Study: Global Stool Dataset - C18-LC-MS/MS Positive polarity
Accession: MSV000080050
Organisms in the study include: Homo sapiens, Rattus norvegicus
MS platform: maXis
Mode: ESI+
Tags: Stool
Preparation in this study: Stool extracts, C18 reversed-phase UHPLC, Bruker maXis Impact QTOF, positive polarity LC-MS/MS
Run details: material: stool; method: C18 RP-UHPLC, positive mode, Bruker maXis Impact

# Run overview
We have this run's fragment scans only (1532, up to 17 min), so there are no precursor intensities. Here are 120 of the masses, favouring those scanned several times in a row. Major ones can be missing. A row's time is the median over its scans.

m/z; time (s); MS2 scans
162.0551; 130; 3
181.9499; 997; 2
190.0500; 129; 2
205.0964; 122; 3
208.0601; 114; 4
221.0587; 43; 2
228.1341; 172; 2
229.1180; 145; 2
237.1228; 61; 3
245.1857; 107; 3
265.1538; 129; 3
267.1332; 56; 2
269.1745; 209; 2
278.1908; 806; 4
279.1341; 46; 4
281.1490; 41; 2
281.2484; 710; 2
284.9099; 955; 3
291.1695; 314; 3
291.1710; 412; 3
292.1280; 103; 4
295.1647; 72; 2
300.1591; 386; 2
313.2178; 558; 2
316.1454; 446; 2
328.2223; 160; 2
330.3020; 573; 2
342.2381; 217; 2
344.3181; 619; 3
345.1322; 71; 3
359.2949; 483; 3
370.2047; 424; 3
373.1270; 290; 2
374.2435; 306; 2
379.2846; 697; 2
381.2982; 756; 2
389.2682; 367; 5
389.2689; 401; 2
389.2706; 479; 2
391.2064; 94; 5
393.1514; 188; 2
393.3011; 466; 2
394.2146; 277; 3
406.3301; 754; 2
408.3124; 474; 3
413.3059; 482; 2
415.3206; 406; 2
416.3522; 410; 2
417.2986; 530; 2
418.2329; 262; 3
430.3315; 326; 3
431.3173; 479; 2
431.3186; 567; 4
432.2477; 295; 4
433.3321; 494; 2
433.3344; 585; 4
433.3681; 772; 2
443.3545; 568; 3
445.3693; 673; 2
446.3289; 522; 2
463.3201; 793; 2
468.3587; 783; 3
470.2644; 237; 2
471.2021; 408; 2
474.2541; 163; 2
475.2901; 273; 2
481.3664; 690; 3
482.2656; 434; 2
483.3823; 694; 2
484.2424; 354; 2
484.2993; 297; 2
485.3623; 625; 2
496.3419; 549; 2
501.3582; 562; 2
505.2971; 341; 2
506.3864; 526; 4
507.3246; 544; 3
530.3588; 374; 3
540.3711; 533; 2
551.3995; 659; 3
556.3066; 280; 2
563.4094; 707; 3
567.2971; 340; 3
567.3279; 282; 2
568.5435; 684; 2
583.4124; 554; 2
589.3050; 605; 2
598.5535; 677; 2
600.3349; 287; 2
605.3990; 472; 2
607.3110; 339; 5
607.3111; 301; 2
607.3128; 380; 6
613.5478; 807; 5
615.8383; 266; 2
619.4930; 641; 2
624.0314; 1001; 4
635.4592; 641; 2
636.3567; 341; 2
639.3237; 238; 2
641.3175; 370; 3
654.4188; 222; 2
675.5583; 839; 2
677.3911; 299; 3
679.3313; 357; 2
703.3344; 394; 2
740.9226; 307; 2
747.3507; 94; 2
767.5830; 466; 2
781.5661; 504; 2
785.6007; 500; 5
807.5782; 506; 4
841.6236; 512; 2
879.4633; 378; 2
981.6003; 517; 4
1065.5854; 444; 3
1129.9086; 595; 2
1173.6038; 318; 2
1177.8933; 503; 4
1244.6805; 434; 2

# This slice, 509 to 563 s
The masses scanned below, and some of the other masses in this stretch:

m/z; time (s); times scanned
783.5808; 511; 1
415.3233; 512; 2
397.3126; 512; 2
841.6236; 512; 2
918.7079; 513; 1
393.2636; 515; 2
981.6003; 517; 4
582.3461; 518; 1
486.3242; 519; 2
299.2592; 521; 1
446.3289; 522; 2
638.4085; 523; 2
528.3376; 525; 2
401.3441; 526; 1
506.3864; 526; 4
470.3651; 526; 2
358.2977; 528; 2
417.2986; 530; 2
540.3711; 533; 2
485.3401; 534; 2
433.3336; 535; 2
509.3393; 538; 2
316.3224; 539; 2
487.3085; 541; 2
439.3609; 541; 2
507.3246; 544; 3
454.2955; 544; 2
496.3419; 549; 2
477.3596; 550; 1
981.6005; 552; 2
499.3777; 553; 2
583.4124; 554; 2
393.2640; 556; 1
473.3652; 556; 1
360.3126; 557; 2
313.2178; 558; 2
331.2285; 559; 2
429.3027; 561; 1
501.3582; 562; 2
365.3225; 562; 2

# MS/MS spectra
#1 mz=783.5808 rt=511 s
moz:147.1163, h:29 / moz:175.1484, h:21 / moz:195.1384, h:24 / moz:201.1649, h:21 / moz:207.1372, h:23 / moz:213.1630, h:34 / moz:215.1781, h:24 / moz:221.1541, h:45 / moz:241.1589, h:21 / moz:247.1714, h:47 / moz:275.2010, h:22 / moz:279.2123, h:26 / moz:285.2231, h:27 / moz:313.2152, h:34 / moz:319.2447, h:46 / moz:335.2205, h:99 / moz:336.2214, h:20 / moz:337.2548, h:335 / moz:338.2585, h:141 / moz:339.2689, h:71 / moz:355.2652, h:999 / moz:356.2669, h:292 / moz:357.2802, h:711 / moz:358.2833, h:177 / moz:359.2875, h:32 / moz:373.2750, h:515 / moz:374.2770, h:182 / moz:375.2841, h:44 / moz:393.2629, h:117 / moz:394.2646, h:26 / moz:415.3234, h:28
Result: [M+H]+ of C48H78O8; a weak lead is CC(CCC(=O)O)C1CCC2C3C(O)CC4CC(OC(=O)CCC(C)C5CCC6C7C(O)CC8CC(O)CCC8(C)C7CC(O)C56C)CCC4(C)C3CCC12C or something close to it.
Possible structures for C48H78O8 [M+H]+ (probability): CC(CCC(=O)O)C1CCC2C3C(O)CC4CC(OC(=O)CCC(C)C5CCC6C7C(O)CC8CC(O)CCC8(C)C7CC(O)C56C)CCC4(C)C3CCC12C (21%); CC(CCC(=O)OC1CCC2(C)C(C1)CC(O)C1C2CC(O)C2(C)C(C(C)CCC(=O)O)CCC12)C1CCC2C3CCC4CC(O)CCC4(C)C3CC(O)C12C (10%); CC(CCC(=O)OC1CCC2(C)C(C1)CC(O)C1C2CC(O)C2(C)C(C(C)CCC(=O)O)CCC12)C1CCC2C3C(O)CC4CC(O)CCC4(C)C3CCC12C (7%); other (62%)
Fragment ions: 393.2629 C23H37O5+; 373.2750 C24H37O3+; 357.2802 C24H37O2+; 355.2652 C24H35O2+; 339.2689 C24H35O+; 335.2205 C20H31O4+; 247.1714 C16H23O2+; 221.1541 C14H21O2+

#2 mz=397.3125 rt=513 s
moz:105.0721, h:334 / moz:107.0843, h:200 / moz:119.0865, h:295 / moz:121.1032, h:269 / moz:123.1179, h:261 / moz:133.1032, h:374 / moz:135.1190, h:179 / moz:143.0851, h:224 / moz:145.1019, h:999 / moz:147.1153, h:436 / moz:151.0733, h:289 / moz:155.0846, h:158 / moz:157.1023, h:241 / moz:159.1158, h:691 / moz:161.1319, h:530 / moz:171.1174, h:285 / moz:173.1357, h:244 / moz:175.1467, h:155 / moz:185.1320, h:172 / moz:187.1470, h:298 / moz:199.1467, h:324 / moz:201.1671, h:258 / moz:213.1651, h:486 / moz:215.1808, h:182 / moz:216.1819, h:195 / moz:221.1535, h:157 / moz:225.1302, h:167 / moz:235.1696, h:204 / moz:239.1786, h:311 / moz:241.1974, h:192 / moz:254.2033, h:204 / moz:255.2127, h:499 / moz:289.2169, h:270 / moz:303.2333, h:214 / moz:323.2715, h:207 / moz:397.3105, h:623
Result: Best ion formula, uncertain: C27H41O2+.
Fragment ions: 397.3105 C27H41O2+ precursor; 323.2715 C24H35+ (loss of C3H6O2); 303.2333 C20H31O2+ (loss of C7H10); 289.2169 C19H29O2+; 255.2127 C19H27+; 241.1974 C18H25+; 239.1786 C18H23+; 235.1696 C15H23O2+; 221.1535 C14H21O2+; 215.1808 C16H23+; 213.1651 C16H21+; 199.1467 C15H19+; 187.1470 C14H19+; 185.1320 C14H17+; 175.1467 C13H19+; 171.1174 C13H15+; 161.1319 C12H17+; 159.1158 C12H15+; 157.1023 C12H13+; 155.0846 C12H11+; 147.1153 C11H15+; 145.1019 C11H13+; 143.0851 C11H11+; 123.1179 C9H15+; 119.0865 C9H11+; 107.0843 C8H11+

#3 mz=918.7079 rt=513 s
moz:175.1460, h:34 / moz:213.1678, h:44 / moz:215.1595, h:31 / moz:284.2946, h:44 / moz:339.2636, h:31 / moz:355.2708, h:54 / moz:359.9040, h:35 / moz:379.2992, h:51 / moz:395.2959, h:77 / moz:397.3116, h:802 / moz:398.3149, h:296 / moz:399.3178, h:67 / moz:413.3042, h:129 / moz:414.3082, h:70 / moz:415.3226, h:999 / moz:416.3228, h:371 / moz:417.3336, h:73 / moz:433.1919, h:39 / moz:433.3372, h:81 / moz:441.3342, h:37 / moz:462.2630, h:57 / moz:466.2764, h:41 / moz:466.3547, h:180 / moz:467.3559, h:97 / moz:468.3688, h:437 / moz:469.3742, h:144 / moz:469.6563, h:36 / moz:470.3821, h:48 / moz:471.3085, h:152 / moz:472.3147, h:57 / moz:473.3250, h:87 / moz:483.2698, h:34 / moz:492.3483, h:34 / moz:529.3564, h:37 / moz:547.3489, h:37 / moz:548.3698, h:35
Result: Best ion formula, uncertain: C54H96NO10+. Another ion of the same compound would help confirm this.
Fragment ions: 468.3688 C27H50NO5+; 466.3547 C27H48NO5+; 462.2630 C29H36NO4+; 417.3336 C27H45O3+; 415.3226 C27H43O3+; 413.3042 C27H41O3+; 397.3116 C27H41O2+; 379.2992 C27H39O+; 284.2946 C18H38NO+

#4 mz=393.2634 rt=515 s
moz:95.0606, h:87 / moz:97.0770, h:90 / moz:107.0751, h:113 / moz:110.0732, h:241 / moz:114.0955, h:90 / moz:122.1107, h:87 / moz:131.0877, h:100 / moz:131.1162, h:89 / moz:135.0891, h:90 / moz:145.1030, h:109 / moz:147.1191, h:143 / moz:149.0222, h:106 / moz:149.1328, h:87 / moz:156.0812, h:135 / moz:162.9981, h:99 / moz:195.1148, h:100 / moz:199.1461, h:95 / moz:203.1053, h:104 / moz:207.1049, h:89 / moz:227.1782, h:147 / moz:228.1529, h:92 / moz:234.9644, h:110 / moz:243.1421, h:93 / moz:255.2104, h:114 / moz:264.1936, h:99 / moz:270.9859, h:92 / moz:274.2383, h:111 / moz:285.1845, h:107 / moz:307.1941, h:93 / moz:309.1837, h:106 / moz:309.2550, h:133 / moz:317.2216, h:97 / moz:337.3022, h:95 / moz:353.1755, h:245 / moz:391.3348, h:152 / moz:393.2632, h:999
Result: Best ion formula, uncertain: C21H38NaO5+. The call may need more than this one scan.

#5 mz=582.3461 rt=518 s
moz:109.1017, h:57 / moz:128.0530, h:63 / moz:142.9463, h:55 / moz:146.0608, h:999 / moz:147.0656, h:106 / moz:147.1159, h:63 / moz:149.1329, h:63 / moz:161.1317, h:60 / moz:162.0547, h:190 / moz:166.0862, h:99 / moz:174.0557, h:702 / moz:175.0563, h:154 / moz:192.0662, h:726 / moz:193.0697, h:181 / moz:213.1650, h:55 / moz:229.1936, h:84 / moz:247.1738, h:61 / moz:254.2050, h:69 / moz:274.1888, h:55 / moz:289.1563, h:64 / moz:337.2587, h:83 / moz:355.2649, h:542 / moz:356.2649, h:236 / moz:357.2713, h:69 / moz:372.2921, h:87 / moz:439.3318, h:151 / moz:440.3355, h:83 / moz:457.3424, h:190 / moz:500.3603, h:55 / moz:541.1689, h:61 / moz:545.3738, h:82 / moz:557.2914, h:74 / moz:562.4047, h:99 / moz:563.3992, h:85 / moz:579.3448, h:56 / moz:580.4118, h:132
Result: Tentative formulas, best first: C34H48NO7+ 0.22. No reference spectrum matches.

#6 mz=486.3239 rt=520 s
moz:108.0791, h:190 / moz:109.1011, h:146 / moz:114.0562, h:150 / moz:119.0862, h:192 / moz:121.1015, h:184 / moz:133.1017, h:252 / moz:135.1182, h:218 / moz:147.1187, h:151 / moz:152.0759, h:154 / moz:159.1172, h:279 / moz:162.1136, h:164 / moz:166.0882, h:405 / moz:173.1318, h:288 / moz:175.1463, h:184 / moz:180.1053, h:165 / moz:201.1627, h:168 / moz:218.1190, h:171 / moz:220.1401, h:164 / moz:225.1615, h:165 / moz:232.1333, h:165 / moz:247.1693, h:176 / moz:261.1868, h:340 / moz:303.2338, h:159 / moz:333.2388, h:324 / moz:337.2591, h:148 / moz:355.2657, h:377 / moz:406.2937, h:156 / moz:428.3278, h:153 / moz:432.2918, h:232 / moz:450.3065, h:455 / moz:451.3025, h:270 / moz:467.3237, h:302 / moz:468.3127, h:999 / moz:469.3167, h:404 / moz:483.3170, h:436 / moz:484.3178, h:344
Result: Best ion formula, uncertain: C29H44NO5+.
Fragment ions: 468.3127 C29H42NO4+ (loss of H2O); 432.2918 C29H38NO2+ (loss of 3 H2O); 406.2937 C24H40NO4+ (loss of C5H4O); 355.2657 C24H35O2+; 333.2388 C21H33O3+; 303.2338 C20H31O2+; 261.1868 C17H25O2+; 247.1693 C16H23O2+; 232.1333 C14H18NO2+; 225.1615 C17H21+; 218.1190 C13H16NO2+; 201.1627 C15H21+; 175.1463 C13H19+; 173.1318 C13H17+; 166.0882 C9H12NO2+; 162.1136 C7H16NO3+; 159.1172 C12H15+; 147.1187 C11H15+; 135.1182 C10H15+; 133.1017 C10H13+; 121.1015 C9H13+; 119.0862 C9H11+; 114.0562 C5H8NO2+; 109.1011 C8H13+; 108.0791 C7H10N+

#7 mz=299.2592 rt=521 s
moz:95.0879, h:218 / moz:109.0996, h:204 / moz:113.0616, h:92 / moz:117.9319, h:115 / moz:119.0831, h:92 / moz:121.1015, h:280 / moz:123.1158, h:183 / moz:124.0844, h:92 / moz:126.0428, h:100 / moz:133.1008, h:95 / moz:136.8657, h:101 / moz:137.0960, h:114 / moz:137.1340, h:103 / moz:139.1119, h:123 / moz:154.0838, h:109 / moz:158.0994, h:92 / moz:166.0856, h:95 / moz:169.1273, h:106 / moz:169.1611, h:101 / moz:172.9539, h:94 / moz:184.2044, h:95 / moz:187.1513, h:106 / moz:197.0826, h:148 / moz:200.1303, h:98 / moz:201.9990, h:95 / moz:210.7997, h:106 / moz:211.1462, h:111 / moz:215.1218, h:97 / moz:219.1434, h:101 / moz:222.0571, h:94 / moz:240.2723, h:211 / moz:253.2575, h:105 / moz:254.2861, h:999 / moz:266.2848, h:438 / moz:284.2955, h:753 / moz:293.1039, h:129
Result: Best ion formula, uncertain: C18H35O3+. Much of the strong signal is not assigned to this ion.

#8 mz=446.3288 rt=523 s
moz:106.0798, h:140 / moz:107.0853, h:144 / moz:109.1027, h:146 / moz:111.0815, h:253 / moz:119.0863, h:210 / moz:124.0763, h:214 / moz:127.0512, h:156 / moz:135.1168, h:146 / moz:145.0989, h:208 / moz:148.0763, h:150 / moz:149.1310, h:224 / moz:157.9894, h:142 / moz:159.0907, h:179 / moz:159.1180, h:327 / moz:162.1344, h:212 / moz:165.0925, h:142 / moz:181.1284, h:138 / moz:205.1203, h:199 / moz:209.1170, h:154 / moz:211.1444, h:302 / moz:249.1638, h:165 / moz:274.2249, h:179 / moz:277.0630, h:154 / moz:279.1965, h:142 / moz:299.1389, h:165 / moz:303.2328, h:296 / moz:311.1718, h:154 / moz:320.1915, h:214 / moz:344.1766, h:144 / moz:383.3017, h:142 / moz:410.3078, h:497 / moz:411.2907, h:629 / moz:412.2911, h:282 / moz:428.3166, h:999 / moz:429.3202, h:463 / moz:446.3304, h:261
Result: Ion formula C27H44NO4+; adduct and structure open.
Fragment ions: 446.3304 C27H44NO4+ precursor; 428.3166 C27H42NO3+ (loss of H2O); 411.2907 C27H39O3+ (loss of H2O + NH3); 410.3078 C27H40NO2+ (loss of 2 H2O); 303.2328 C20H31O2+; 279.1965 C17H27O3+; 209.1170 C12H17O3+; 205.1203 C13H17O2+; 165.0925 C10H13O2+; 159.1180 C12H15+; 149.1310 C11H17+; 148.0763 C9H10NO+; 135.1168 C10H15+; 124.0763 C7H10NO+; 119.0863 C9H11+; 111.0815 C7H11O+; 109.1027 C8H13+; 107.0853 C8H11+

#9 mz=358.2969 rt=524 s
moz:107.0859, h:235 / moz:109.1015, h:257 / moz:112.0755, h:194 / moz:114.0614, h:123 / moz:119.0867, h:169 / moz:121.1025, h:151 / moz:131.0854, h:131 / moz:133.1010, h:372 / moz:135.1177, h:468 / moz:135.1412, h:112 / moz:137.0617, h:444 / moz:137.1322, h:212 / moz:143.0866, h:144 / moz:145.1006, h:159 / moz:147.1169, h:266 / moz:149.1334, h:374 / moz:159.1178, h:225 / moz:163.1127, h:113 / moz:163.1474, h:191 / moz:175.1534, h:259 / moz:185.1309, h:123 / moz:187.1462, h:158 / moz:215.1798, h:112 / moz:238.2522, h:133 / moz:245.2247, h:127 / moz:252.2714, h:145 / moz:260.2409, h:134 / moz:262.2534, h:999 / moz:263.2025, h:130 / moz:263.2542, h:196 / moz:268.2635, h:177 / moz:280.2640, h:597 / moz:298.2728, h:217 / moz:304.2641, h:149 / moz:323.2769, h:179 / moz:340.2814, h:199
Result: Best ion formula, uncertain: C20H40NO4+.
Fragment ions: 340.2814 C20H38NO3+ (loss of H2O); 304.2641 C20H34NO+ (loss of 3 H2O); 298.2728 C18H36NO2+ (loss of C2H4O2); 280.2640 C18H34NO+ (loss of C2H6O3); 268.2635 C17H34NO+ (loss of C3H6O3); 263.2025 C17H27O2+; 262.2534 C18H32N+; 252.2714 C17H34N+; 245.2247 C18H29+; 238.2522 C16H32N+; 187.1462 C14H19+; 185.1309 C14H17+; 163.1474 C12H19+; 163.1127 C11H15O+; 159.1178 C12H15+; 149.1334 C11H17+; 147.1169 C11H15+; 145.1006 C11H13+; 143.0866 C11H11+; 137.1322 C10H17+; 135.1177 C10H15+; 133.1010 C10H13+; 131.0854 C10H11+; 121.1025 C9H13+; 119.0867 C9H11+; 112.0755 C6H10NO+; 109.1015 C8H13+; 107.0859 C8H11+

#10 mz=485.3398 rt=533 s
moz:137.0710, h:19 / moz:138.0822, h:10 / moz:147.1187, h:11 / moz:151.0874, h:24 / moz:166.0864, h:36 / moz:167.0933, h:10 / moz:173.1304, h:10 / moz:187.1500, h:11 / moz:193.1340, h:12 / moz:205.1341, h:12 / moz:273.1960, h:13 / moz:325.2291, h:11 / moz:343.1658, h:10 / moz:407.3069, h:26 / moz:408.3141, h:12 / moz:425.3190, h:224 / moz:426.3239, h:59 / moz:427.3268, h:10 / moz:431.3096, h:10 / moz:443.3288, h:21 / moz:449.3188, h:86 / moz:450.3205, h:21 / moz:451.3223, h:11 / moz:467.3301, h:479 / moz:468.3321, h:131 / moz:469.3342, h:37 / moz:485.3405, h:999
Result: Likely formula C29H44N2O4 ([M+H]+, ion C29H45N2O4+).
Possible structures for C29H44N2O4 [M+H]+ (probability): CC(CCC(=O)Nc1ncccc1O)C1CCC2C3CCC4CC(O)CCC4(C)C3CC(O)C12C (in silico) (7%); CC(CCC(=O)Nc1ncccc1O)C1CCC2C3C(O)CC4CC(O)CCC4(C)C3CCC12C (in silico) (5%); CC(CCC(=O)Nc1ncccc1O)C1CCC2C3CC(O)C4CC(O)CCC4(C)C3CCC12C (in silico) (3%); other (85%)
Fragment ions: 485.3405 C29H45N2O4+ precursor; 467.3301 C29H43N2O3+ (loss of H2O); 449.3188 C29H41N2O2+ (loss of 2 H2O); 443.3288 C27H43N2O3+ (loss of C2H2O); 425.3190 C27H41N2O2+ (loss of C2H4O2); 407.3069 C27H39N2O+ (loss of C2H6O3); 166.0864 C9H12NO2+; 151.0874 C8H11N2O+; 137.0710 C7H9N2O+

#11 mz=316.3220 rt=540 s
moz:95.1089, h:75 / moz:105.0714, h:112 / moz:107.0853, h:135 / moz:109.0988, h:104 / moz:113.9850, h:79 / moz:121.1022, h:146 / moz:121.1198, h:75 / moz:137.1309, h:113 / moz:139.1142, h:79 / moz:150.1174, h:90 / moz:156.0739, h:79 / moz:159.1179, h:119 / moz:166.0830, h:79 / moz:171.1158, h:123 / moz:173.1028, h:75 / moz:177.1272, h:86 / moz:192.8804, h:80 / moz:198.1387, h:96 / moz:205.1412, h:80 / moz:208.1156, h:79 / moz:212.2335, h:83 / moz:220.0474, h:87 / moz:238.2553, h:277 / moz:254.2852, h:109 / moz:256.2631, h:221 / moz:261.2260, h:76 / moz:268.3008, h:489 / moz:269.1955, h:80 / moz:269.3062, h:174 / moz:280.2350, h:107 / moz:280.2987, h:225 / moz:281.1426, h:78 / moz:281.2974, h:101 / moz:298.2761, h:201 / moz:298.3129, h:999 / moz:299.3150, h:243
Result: Best ion formula, uncertain: C19H42NO2+.
Fragment ions: 298.3129 C19H40NO+ (loss of H2O); 280.2987 C19H38N+ (loss of 2 H2O); 268.3008 C18H38N+ (loss of CH4O2); 256.2631 C16H34NO+ (loss of C3H8O); 254.2852 C17H36N+ (loss of C2H6O2); 238.2553 C16H32N+; 137.1309 C10H17+; 121.1022 C9H13+; 107.0853 C8H11+

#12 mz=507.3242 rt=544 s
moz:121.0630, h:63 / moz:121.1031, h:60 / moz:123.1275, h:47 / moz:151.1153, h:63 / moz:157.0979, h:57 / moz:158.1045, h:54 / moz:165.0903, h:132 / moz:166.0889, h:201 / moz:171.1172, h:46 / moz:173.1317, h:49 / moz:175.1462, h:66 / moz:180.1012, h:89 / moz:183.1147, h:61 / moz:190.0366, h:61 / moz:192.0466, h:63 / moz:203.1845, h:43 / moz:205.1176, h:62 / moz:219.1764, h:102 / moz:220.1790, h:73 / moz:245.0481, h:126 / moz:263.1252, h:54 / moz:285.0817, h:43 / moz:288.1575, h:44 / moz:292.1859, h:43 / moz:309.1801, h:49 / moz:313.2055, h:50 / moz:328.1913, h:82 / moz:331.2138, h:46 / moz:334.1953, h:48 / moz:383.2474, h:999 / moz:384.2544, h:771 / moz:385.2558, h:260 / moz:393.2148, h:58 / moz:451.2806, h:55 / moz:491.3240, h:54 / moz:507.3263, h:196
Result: By mass alone: 121.1031 C9H13+. Tentative formulas, best first: C31H43N2O4+ 0.13. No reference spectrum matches.

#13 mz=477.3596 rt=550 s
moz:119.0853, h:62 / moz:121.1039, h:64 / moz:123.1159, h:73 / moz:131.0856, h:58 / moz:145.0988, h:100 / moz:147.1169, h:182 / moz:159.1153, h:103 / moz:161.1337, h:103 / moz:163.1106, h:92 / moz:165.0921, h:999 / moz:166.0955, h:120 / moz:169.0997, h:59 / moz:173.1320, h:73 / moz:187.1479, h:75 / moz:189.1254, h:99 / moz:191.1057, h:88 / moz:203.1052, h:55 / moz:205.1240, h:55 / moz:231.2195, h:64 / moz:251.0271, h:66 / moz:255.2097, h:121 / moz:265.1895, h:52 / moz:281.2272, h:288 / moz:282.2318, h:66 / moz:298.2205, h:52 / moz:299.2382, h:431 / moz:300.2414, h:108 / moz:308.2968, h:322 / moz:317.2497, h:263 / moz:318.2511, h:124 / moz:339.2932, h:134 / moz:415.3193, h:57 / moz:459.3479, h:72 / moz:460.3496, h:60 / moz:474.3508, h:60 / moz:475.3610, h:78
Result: Best ion formula, uncertain: C29H49O5+.
Fragment ions: 459.3479 C29H47O4+ (loss of H2O); 415.3193 C27H43O3+ (loss of C2H6O2); 339.2932 C21H39O3+; 317.2497 C21H33O2+; 299.2382 C21H31O+; 255.2097 C19H27+; 205.1240 C13H17O2+; 203.1052 C13H15O2+; 191.1057 C12H15O2+; 189.1254 C13H17O+; 187.1479 C14H19+; 173.1320 C13H17+; 169.0997 C13H13+; 165.0921 C10H13O2+; 163.1106 C11H15O+; 161.1337 C12H17+; 159.1153 C12H15+; 147.1169 C11H15+; 131.0856 C10H11+; 123.1159 C9H15+; 119.0853 C9H11+

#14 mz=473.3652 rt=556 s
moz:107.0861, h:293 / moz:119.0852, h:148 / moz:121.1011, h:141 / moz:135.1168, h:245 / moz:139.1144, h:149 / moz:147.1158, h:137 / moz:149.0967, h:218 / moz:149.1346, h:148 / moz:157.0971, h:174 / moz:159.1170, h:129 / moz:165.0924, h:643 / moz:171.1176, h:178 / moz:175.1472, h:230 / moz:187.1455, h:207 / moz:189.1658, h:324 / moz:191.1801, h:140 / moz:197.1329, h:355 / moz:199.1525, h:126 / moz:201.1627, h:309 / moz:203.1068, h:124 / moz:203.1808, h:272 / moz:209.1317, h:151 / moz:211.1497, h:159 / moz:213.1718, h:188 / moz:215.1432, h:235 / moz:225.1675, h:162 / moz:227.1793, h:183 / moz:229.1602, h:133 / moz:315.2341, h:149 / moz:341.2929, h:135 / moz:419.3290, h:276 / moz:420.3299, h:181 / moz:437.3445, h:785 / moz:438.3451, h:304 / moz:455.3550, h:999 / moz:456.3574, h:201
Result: Ion formula C30H49O4+; adduct and structure open.
Fragment ions: 455.3550 C30H47O3+ (loss of H2O); 437.3445 C30H45O2+ (loss of 2 H2O); 419.3290 C30H43O+ (loss of 3 H2O); 315.2341 C21H31O2+; 229.1602 C16H21O+; 227.1793 C17H23+; 215.1432 C15H19O+; 211.1497 C16H19+; 209.1317 C16H17+; 203.1808 C15H23+; 203.1068 C13H15O2+; 201.1627 C15H21+; 197.1329 C15H17+; 191.1801 C14H23+; 189.1658 C14H21+; 175.1472 C13H19+; 171.1176 C13H15+; 165.0924 C10H13O2+; 159.1170 C12H15+; 149.0967 C10H13O+; 147.1158 C11H15+; 135.1168 C10H15+; 121.1011 C9H13+; 119.0852 C9H11+; 107.0861 C8H11+

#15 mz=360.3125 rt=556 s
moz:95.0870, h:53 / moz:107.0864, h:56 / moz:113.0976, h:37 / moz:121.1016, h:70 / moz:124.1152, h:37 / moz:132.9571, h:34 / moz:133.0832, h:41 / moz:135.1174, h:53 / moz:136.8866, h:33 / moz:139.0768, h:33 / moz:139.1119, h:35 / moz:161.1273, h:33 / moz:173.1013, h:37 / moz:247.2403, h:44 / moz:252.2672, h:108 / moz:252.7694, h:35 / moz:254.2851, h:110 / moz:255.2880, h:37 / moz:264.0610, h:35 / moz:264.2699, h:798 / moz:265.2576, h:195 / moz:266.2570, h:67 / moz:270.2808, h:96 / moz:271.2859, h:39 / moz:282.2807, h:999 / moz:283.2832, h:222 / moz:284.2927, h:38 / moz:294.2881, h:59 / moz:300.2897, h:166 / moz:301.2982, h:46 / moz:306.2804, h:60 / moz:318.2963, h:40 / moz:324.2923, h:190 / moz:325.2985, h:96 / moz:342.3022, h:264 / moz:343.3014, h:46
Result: Tentatively the lipid Cer 20:0;O3 (C20H41NO4, [M+H]+).
Fragment ions: 342.3022 C20H40NO3+ (loss of H2O); 324.2923 C20H38NO2+ (loss of 2 H2O); 306.2804 C20H36NO+ (loss of 3 H2O); 300.2897 C18H38NO2+ (loss of C2H4O2); 282.2807 C18H36NO+ (loss of C2H6O3); 270.2808 C17H36NO+ (loss of C3H6O3); 264.2699 C18H34N+; 254.2851 C17H36N+; 252.2672 C17H34N+; 247.2403 C18H31+; 135.1174 C10H15+; 121.1016 C9H13+; 107.0864 C8H11+; 95.0870 C7H11+

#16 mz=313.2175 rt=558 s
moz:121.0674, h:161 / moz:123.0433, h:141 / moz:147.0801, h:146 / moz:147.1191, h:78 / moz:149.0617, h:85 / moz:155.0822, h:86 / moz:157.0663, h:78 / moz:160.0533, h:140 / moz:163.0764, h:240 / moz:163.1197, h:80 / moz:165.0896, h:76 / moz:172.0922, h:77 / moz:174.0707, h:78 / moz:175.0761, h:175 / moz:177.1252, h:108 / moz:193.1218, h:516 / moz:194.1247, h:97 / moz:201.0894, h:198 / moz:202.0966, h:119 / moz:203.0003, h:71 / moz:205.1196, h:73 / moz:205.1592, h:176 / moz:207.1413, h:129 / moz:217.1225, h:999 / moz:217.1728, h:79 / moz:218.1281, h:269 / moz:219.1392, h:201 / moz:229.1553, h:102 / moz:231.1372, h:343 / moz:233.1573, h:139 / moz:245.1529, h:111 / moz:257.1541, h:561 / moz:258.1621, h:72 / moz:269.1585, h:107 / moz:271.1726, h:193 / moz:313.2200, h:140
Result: Ion formula C21H29O2+; adduct and structure open.
Possible structures for C21H30O3 [M+H-H2O]+ (probability): 11-Hydroxy-THC, CCCCCc1cc(O)c2c(c1)OC(C)(C)C1CCC(CO)=CC21 (30%); 7-Hydroxycannabidiol, C=C(C)C1CCC(CO)=CC1c1c(O)cc(CCCCC)cc1O (14%); Cannabielsoin, C=C(C)C1CCC(C)(O)C2Oc3cc(CCCCC)cc(O)c3C12 (12%); 6beta-hydroxycannabidiol, C=C(C)C1CC(O)C(C)=CC1c1c(O)cc(CCCCC)cc1O (9%); CCCCCc1cc(O)c2c(c1)OC(C)(CC(O)C=C(C)C)C=C2 (6%); other (29%)
Fragment ions: 313.2200 C21H29O2+ precursor; 271.1726 C18H23O2+ (loss of C3H6); 257.1541 C17H21O2+ (loss of C4H8); 245.1529 C16H21O2+ (loss of C5H8); 231.1372 C15H19O2+ (loss of C6H10); 219.1392 C14H19O2+ (loss of C7H10); 217.1225 C14H17O2+ (loss of C7H12); 205.1592 C14H21O+; 201.0894 C13H13O2+; 193.1218 C12H17O2+; 175.0761 C11H11O2+; 165.0896 C10H13O2+; 163.0764 C10H11O2+; 157.0663 C11H9O+; 149.0617 C9H9O2+; 147.0801 C10H11O+; 123.0433 C7H7O2+

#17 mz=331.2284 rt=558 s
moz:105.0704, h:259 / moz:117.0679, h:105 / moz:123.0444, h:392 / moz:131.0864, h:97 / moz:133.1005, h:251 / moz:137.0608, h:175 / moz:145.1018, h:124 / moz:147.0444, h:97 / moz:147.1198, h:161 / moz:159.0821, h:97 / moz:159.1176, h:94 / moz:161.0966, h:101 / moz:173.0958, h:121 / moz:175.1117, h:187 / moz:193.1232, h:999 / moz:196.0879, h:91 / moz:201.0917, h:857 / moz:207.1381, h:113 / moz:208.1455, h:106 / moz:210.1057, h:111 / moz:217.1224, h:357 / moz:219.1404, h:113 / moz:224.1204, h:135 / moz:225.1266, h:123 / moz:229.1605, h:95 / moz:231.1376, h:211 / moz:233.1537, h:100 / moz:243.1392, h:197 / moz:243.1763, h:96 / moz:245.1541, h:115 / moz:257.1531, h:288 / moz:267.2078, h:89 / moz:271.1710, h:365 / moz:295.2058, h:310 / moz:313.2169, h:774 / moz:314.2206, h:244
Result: Ion formula C21H31O3+; adduct and structure open.
Fragment ions: 313.2169 C21H29O2+ (loss of H2O); 295.2058 C21H27O+ (loss of 2 H2O); 271.1710 C18H23O2+ (loss of C3H8O); 267.2078 C20H27+ (loss of CH2O2 + H2O); 257.1531 C17H21O2+ (loss of C4H10O); 245.1541 C16H21O2+ (loss of C5H10O); 243.1763 C17H23O+ (loss of C4H8O2); 243.1392 C16H19O2+ (loss of C5H12O); 233.1537 C15H21O2+ (loss of C6H10O); 231.1376 C15H19O2+; 229.1605 C16H21O+; 219.1404 C14H19O2+; 217.1224 C14H17O2+; 207.1381 C13H19O2+; 201.0917 C13H13O2+; 193.1232 C12H17O2+; 175.1117 C12H15O+; 173.0958 C12H13O+; 161.0966 C11H13O+; 159.1176 C12H15+; 159.0821 C11H11O+; 147.0444 C9H7O2+; 145.1018 C11H13+; 137.0608 C8H9O2+; 133.1005 C10H13+; 131.0864 C10H11+; 123.0444 C7H7O2+; 105.0704 C8H9+

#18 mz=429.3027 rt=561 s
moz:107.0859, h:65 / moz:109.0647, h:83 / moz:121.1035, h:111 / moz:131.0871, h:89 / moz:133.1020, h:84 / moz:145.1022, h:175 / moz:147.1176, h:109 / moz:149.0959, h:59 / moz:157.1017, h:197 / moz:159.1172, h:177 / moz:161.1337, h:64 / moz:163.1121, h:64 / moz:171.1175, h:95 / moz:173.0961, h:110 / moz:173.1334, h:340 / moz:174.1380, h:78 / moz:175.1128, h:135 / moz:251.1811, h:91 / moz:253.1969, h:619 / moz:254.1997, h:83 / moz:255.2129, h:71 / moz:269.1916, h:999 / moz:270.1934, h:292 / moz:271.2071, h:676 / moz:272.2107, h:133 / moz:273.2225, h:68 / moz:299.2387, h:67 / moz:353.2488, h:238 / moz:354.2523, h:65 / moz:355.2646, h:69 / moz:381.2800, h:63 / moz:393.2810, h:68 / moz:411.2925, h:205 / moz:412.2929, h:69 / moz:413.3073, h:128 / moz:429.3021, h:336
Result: Ion formula C27H41O4+; adduct and structure open.
Fragment ions: 429.3021 C27H41O4+ precursor; 411.2925 C27H39O3+ (loss of H2O); 393.2810 C27H37O2+ (loss of 2 H2O); 381.2800 C26H37O2+ (loss of CH4O2); 355.2646 C24H35O2+ (loss of C3H6O2); 353.2488 C24H33O2+ (loss of C3H8O2); 299.2387 C21H31O+; 273.2225 C19H29O+; 271.2071 C19H27O+; 269.1916 C19H25O+; 255.2129 C19H27+; 253.1969 C19H25+; 251.1811 C19H23+; 175.1128 C12H15O+; 173.1334 C13H17+; 173.0961 C12H13O+; 171.1175 C13H15+; 163.1121 C11H15O+; 161.1337 C12H17+; 159.1172 C12H15+; 157.1017 C12H13+; 149.0959 C10H13O+; 147.1176 C11H15+; 145.1022 C11H13+; 133.1020 C10H13+; 131.0871 C10H11+; 109.0647 C7H9O+; 107.0859 C8H11+

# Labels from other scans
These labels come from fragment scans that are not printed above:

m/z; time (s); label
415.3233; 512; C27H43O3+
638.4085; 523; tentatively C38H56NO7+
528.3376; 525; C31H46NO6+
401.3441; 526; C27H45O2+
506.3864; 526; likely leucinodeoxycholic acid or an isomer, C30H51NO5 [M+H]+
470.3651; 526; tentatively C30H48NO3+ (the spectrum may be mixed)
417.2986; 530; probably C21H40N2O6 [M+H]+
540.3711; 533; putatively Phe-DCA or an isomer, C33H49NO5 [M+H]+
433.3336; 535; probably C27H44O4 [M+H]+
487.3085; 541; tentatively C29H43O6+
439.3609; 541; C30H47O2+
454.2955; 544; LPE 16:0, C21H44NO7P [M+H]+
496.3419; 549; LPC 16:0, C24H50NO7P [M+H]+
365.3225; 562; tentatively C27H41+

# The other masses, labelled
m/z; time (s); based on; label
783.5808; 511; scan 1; tentatively CC(CCC(=O)O)C1CCC2C3C(O)CC4CC(OC(=O)CCC(C)C5CCC6C7C(O)CC8CC(O)CCC8(C)C7CC(O)C56C)CCC4(C)C3CCC12C or an isomer, C48H78O8 [M+H]+
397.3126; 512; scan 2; tentatively C27H41O2+
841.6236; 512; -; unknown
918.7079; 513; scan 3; tentatively C54H96NO10+
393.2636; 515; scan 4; tentatively C21H38NaO5+
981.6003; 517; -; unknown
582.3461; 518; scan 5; unknown
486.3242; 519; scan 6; tentatively C29H44NO5+
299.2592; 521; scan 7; tentatively C18H35O3+ (the spectrum may be mixed)
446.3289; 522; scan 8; C27H44NO4+
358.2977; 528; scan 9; tentatively C20H40NO4+
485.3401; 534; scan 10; probably C29H44N2O4 [M+H]+
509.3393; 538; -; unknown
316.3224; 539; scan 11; tentatively C19H42NO2+
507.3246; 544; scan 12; unknown
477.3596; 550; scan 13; tentatively C29H49O5+
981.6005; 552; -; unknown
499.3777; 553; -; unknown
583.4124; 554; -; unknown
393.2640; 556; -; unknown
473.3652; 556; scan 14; C30H49O4+
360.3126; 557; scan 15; tentatively Cer 20:0;O3, C20H41NO4 [M+H]+
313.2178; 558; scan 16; C21H29O2+
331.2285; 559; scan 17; C21H31O3+
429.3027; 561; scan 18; C27H41O4+
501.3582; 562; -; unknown